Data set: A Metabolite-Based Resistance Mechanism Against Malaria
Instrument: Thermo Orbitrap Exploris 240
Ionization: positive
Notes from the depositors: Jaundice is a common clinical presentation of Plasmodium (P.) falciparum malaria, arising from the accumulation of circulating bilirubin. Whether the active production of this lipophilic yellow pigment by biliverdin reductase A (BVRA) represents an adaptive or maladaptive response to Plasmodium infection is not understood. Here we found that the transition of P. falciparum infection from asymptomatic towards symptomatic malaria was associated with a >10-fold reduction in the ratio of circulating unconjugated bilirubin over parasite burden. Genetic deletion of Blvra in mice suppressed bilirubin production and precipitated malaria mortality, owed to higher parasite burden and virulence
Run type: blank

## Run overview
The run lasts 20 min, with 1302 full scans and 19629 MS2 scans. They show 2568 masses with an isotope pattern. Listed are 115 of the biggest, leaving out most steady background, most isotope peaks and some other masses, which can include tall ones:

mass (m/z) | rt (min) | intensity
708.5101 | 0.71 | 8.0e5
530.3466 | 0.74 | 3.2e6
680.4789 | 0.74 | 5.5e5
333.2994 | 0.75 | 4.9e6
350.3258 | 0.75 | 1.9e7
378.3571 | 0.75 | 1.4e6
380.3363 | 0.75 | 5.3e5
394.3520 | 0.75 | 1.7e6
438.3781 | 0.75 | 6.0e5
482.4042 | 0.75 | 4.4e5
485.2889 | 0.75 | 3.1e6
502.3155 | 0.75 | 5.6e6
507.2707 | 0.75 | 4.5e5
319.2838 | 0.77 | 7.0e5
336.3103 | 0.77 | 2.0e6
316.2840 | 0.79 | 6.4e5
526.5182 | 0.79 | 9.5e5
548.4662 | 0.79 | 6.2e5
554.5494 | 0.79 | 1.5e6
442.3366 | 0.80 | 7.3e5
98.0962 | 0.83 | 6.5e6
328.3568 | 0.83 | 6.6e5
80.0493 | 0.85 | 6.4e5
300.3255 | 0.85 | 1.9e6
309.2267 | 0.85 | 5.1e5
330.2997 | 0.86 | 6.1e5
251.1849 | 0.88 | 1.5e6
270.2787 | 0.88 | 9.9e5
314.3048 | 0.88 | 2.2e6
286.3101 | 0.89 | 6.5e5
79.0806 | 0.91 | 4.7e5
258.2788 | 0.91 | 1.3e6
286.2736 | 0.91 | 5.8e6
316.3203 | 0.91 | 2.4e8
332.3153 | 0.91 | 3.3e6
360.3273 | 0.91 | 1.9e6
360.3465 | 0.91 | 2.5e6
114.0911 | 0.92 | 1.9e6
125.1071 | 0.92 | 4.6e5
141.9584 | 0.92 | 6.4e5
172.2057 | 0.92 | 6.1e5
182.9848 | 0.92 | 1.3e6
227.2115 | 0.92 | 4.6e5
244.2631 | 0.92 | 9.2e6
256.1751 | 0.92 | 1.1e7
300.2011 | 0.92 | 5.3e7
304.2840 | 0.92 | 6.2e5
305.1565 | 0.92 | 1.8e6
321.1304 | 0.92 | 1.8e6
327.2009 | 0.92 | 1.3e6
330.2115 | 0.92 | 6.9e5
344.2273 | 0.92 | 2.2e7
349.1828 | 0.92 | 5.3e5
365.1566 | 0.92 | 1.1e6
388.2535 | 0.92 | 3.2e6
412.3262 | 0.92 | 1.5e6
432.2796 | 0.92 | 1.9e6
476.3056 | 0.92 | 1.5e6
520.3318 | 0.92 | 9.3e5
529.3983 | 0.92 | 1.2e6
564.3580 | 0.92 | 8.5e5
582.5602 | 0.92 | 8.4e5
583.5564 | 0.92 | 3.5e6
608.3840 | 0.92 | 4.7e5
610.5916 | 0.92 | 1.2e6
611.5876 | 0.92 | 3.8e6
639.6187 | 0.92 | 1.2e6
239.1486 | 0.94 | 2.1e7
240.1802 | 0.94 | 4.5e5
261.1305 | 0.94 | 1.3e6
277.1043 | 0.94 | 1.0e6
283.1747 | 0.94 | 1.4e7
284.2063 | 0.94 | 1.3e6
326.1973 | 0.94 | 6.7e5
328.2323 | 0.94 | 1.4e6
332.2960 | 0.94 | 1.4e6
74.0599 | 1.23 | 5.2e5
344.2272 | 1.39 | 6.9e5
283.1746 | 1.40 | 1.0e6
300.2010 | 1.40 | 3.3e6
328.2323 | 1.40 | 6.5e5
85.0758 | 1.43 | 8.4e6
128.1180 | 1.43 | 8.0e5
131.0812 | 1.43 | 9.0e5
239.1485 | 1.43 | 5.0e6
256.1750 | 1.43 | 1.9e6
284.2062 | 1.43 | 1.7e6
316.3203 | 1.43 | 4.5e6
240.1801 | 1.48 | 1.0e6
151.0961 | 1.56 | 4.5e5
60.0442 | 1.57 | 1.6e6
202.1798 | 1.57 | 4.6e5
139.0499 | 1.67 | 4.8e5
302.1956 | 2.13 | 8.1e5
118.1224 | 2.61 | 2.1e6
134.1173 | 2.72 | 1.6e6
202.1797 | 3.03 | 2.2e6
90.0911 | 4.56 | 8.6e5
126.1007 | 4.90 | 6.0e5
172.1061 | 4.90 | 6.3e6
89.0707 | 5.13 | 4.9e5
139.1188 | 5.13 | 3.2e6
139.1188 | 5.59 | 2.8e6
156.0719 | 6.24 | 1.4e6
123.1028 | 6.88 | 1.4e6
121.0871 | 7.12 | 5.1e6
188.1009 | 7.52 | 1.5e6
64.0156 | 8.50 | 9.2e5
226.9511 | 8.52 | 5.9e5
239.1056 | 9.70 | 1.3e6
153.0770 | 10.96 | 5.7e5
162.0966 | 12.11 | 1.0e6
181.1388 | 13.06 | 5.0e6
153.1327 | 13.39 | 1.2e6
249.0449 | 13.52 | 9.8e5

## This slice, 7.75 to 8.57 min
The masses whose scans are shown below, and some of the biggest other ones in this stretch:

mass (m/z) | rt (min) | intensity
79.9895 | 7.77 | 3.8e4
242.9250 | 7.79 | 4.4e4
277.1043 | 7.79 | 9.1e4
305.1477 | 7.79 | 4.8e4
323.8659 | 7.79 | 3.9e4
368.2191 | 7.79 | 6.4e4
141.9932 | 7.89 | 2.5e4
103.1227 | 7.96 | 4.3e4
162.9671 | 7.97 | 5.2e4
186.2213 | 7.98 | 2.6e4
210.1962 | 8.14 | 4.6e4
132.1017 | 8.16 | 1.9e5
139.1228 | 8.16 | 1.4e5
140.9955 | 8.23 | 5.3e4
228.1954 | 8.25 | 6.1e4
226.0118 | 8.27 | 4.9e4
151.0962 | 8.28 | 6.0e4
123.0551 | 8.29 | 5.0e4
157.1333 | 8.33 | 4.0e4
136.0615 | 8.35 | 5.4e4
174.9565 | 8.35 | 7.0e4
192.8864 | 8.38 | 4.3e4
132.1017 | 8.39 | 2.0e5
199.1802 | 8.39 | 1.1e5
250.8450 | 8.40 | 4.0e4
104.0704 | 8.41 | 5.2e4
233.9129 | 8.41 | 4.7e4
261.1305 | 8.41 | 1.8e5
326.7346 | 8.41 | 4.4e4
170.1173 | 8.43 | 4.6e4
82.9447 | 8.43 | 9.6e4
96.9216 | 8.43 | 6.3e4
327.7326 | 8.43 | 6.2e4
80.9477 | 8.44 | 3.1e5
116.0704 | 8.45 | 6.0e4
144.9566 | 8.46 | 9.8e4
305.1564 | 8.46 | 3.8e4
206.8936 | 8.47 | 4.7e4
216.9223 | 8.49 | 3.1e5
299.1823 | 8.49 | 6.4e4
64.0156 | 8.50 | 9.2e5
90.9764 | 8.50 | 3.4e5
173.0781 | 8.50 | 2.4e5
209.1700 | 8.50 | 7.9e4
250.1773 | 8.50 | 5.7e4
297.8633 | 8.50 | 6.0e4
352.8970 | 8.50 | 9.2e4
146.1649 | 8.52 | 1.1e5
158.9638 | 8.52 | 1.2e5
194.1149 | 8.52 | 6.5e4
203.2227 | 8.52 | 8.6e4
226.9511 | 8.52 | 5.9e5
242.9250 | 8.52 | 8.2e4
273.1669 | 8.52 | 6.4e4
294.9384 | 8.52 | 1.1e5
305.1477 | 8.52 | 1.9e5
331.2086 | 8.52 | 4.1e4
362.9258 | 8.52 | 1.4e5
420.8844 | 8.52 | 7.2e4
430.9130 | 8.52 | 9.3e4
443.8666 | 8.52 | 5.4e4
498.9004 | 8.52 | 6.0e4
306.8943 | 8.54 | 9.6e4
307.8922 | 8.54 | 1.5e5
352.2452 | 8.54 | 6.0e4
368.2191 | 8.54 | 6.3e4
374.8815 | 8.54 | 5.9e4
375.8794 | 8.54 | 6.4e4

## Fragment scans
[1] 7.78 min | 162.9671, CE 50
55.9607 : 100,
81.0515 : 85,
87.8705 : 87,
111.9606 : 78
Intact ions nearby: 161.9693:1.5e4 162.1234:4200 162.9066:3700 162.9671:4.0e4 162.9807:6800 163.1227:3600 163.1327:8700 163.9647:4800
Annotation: Reads as inorganic or metal-containing ion.

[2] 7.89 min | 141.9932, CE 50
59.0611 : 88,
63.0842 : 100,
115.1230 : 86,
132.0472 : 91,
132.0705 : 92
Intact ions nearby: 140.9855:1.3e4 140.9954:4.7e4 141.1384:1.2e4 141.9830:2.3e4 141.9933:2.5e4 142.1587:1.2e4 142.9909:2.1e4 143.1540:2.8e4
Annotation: Reads as inorganic or metal-containing ion. This scan alone may not settle the call. The spectrum may be mixed.

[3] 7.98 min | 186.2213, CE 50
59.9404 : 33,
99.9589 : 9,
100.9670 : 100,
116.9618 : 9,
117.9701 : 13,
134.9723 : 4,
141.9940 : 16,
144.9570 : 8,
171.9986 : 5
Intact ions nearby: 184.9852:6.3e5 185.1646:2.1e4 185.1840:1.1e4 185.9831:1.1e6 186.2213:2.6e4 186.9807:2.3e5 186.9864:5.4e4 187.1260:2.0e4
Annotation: Ion formula probably C12H28N+. This spectrum alone may not be enough to confirm it. Much of the strong signal is not assigned to this ion. The spectrum may be mixed.

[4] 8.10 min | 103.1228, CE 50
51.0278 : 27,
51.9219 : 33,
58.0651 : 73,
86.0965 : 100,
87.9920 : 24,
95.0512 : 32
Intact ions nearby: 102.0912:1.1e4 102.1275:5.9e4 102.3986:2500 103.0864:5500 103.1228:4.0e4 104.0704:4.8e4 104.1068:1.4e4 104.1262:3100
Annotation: Likely formula C5H14N2 ([M+H]+, ion C5H15N2+). Likely class: Organonitrogen compounds.
Peak assignments: 58.0651 = C3H8N+ loss of C2H7N; 86.0965 = C5H12N+ loss of NH3
Chance of each structure for C5H14N2 [M+H]+: 0.41 Dimethylaminopropylamine, CN(C)CCCN; 0.05 N'-ethylpropane-1,3-diamine, CCNCCCN; 0.54 other

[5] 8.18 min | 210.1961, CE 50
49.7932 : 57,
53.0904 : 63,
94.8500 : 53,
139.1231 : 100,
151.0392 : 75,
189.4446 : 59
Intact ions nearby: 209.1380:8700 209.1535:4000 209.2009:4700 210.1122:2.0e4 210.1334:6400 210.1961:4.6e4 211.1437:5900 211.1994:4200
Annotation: Ion formula probably C12H24N3+. Much of the strong signal is not assigned to this ion.

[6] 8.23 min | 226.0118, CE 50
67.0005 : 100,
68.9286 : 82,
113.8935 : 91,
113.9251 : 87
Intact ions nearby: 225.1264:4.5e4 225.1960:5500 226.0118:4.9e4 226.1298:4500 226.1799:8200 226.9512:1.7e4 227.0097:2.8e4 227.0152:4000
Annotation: Reads as inorganic or metal-containing ion.

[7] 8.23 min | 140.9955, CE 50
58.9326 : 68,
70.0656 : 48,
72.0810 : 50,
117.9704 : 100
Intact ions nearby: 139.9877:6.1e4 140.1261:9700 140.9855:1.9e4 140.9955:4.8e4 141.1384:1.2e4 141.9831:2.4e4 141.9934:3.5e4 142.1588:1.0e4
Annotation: Reads as inorganic or metal-containing ion.

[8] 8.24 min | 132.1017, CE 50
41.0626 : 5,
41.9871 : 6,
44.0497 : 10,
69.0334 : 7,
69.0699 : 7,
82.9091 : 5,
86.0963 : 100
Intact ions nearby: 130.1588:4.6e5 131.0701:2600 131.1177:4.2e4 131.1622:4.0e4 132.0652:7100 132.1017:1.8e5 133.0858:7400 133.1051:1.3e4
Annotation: [M+H]+ of C6H13NO2; probably Leucine, CC(C)CC(N)C(=O)O or a near isomer. Likely class: Carboxylic acids and derivatives.
Peak assignments: 44.0497 = C2H6N+ loss of C4H8O2; 69.0334 = C4H5O+; 69.0699 = C5H9+ loss of CH5NO2; 86.0963 = C5H12N+ loss of CH2O2

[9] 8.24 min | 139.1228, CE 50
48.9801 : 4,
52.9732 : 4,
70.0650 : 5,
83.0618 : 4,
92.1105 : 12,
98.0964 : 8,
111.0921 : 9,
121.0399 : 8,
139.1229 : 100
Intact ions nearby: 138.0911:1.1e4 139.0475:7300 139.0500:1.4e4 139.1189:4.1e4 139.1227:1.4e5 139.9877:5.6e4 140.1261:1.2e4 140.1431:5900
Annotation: Composition C8H15N2+; not identified further.

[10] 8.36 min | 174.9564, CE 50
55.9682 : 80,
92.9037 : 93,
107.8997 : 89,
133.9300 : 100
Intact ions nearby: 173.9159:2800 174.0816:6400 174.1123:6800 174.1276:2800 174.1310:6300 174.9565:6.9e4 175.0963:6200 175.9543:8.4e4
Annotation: Reads as inorganic or metal-containing ion.

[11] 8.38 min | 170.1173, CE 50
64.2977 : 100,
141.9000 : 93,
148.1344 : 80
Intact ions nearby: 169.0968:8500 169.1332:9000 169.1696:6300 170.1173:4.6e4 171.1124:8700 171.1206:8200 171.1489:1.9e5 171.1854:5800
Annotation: Composition C9H16NO2+; not identified further. This scan alone may not settle the call. Much of the strong signal is not assigned to this ion.

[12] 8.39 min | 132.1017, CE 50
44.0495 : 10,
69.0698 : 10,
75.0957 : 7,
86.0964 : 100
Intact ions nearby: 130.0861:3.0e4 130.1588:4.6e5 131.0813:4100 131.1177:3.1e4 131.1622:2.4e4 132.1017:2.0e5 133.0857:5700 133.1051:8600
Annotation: [M+H]+ of C6H13NO2; probably Leucine, CC(C)CC(N)C(=O)O or a near isomer. Likely class: Carboxylic acids and derivatives.
Peak assignments: 44.0495 = C2H6N+ loss of C4H8O2; 69.0698 = C5H9+ loss of CH5NO2; 86.0964 = C5H12N+ loss of CH2O2

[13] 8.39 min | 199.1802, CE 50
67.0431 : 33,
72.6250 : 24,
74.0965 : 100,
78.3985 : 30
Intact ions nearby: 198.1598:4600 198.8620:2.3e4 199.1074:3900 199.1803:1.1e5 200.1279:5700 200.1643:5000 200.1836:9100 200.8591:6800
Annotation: Likely formula C11H22N2O ([M+H]+, ion C11H23N2O+). This scan alone may not settle the call.
Peak assignments: 74.0965 = C4H12N+
Chance of each structure for C11H22N2O [M+H]+: 0.23 3-cyclohexyl-1,1-diethylurea, CCN(CC)C(=O)NC1CCCCC1; 0.77 other

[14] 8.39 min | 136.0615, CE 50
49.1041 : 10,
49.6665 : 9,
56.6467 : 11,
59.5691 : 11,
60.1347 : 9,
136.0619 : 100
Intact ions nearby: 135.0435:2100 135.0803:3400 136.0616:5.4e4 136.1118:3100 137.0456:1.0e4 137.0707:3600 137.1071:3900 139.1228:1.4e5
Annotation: Composition C5H6N5+; not identified further. This scan alone may not settle the call.

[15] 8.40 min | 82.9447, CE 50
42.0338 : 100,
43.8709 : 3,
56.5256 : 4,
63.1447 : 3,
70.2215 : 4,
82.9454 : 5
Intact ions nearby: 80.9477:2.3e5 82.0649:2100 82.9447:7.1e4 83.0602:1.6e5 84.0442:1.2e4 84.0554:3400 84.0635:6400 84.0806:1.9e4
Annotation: Ion formula probably CHCl2+. May be an in-source fragment. Much of the strong signal is not assigned to this ion. The spectrum may be mixed.

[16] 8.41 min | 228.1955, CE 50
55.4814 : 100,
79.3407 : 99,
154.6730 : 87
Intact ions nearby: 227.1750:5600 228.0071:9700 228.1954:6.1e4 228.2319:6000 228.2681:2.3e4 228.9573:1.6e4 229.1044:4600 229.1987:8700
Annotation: Composition C13H26NO2+; not identified further. This scan alone may not settle the call. Much of the strong signal is not assigned to this ion.

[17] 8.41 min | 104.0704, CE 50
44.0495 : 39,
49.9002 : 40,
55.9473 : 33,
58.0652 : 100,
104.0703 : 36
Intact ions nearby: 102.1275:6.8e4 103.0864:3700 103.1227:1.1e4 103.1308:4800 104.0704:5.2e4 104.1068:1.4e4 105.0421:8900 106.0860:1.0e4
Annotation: Likely formula C4H9NO2 ([M+H]+, ion C4H10NO2+). Likely class: Carboxylic acids and derivatives.
Peak assignments: 44.0495 = C2H6N+ loss of C2H4O2; 58.0652 = C3H8N+ loss of CH2O2; 104.0703 = C4H10NO2+ precursor
Chance of each structure for C4H9NO2 [M+H]+: 0.26 Dimethylglycine, CN(C)CC(=O)O; 0.04 N-Ethylglycine, CCNCC(=O)O; 0.70 other

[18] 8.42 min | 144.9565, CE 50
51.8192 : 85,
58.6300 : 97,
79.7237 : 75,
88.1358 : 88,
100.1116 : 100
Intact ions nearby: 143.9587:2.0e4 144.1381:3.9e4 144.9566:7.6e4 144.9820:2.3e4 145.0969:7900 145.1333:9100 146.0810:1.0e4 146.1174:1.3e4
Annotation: Reads as inorganic or metal-containing ion. This scan alone may not settle the call.

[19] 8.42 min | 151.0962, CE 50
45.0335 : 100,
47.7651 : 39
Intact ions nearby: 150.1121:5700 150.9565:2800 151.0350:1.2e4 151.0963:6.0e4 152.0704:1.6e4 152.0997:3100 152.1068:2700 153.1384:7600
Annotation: Likely Triethylene glycol, OCCOCCOCCO (C6H14O4, [M+H]+). Likely class: Organooxygen compounds. This scan alone may not settle the call.
Peak assignments: 45.0335 = C2H5O+
Chance of each structure for C6H14O4 [M+H]+: 0.72 Triethylene glycol, OCCOCCOCCO; 0.28 other

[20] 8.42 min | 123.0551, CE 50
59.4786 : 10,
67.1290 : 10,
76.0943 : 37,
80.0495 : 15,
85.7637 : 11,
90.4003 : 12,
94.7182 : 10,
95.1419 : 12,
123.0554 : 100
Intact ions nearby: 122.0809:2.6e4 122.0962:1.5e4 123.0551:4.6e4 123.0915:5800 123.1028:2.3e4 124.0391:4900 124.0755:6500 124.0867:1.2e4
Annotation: Composition C6H7N2O+; not identified further. This scan alone may not settle the call.

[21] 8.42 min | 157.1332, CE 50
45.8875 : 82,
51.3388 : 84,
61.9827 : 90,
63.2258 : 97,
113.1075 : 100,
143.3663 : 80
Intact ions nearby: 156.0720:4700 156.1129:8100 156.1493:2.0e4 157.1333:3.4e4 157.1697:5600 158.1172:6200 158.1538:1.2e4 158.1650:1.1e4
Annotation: Ion formula probably C8H17N2O+. Much of the strong signal is not assigned to this ion.

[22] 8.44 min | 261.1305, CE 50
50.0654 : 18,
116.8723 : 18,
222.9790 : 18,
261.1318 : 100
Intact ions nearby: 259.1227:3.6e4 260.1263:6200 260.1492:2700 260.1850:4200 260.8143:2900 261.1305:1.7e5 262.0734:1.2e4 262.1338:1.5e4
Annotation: Composition C10H22NaO6+; not identified further. This ion alone may not settle the call.

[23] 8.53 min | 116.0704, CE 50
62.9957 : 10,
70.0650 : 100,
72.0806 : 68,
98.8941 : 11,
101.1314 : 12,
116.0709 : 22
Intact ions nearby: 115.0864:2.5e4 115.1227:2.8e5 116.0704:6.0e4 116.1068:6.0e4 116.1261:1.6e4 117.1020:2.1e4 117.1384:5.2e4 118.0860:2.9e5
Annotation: Composition C5H10NO2+; not identified further.
Peak assignments: 70.0650 = C4H8N+ loss of CH2O2; 72.0806 = C4H10N+ loss of CO2; 116.0709 = C5H10NO2+ precursor
Chance of each structure for C5H9NO2 [M+H]+: 0.07 Proline, O=C(O)C1CCCN1; 0.05 3-amino-4,4-dimethyloxetan-2-one, CC1(C)OC(=O)C1N; 0.88 other

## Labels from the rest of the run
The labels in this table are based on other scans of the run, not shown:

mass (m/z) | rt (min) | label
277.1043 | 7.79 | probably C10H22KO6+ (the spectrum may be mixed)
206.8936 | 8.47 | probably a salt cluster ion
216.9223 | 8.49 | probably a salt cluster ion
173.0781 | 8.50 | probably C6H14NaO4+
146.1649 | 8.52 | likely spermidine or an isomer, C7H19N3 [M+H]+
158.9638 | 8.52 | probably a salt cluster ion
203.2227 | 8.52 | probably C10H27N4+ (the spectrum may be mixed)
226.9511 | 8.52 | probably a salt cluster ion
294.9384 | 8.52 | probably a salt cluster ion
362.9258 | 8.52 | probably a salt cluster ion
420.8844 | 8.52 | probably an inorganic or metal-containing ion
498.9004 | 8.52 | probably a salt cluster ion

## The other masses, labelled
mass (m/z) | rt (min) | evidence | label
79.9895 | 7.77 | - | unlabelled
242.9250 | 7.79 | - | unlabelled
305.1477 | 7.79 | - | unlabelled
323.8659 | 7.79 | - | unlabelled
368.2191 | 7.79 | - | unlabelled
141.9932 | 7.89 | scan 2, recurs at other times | probably an inorganic or metal-containing ion (perhaps background, or a peak's tail)
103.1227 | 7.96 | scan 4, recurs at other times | probably C5H14N2 [M+H]+ (perhaps background, or a peak's tail)
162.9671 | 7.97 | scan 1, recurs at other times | probably an inorganic or metal-containing ion (perhaps background, or a peak's tail)
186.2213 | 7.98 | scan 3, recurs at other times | tentatively C12H28N+ (the spectrum may be mixed) (perhaps background, or a peak's tail)
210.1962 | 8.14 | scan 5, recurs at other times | tentatively C12H24N3+ (the spectrum may be mixed) (perhaps background, or a peak's tail)
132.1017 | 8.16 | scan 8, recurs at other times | likely Leucine or an isomer, C6H13NO2 [M+H]+ (perhaps background, or a peak's tail)
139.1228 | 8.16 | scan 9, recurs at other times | probably C8H15N2+ (perhaps background, or a peak's tail)
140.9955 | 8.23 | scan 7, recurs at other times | probably an inorganic or metal-containing ion (perhaps background, or a peak's tail)
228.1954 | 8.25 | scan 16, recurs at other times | probably C13H26NO2+ (the spectrum may be mixed) (perhaps background, or a peak's tail)
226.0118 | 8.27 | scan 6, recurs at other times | probably an inorganic or metal-containing ion (perhaps background, or a peak's tail)
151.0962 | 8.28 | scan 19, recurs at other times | likely Triethylene glycol, C6H14O4 [M+H]+, usually a lab contaminant (perhaps background, or a peak's tail)
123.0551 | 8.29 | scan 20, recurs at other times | probably C6H7N2O+ (perhaps background, or a peak's tail)
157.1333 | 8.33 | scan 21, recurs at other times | tentatively C8H17N2O+ (the spectrum may be mixed) (perhaps background, or a peak's tail)
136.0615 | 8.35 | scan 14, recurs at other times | probably C5H6N5+ (perhaps background, or a peak's tail)
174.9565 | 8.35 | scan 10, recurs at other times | probably an inorganic or metal-containing ion (perhaps background, or a peak's tail)
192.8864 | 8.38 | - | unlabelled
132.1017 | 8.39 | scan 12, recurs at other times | likely Leucine or an isomer, C6H13NO2 [M+H]+ (perhaps background, or a peak's tail)
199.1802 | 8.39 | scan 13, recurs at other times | probably C11H22N2O [M+H]+ (perhaps background, or a peak's tail)
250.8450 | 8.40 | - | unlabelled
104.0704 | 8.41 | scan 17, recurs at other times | probably C4H9NO2 [M+H]+ (perhaps background, or a peak's tail)
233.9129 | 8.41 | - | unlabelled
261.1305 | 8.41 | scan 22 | probably C10H22NaO6+
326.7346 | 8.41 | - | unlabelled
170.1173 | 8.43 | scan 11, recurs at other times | probably C9H16NO2+ (the spectrum may be mixed) (perhaps background, or a peak's tail)
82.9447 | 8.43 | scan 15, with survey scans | probably an isotope peak of 80.9477, and not the ion that its scan alone suggests
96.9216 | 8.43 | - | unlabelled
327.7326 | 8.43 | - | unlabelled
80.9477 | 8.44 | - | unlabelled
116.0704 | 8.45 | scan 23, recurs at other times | C5H10NO2+ (perhaps background, or a peak's tail)
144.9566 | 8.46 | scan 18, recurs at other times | probably an inorganic or metal-containing ion (perhaps background, or a peak's tail)
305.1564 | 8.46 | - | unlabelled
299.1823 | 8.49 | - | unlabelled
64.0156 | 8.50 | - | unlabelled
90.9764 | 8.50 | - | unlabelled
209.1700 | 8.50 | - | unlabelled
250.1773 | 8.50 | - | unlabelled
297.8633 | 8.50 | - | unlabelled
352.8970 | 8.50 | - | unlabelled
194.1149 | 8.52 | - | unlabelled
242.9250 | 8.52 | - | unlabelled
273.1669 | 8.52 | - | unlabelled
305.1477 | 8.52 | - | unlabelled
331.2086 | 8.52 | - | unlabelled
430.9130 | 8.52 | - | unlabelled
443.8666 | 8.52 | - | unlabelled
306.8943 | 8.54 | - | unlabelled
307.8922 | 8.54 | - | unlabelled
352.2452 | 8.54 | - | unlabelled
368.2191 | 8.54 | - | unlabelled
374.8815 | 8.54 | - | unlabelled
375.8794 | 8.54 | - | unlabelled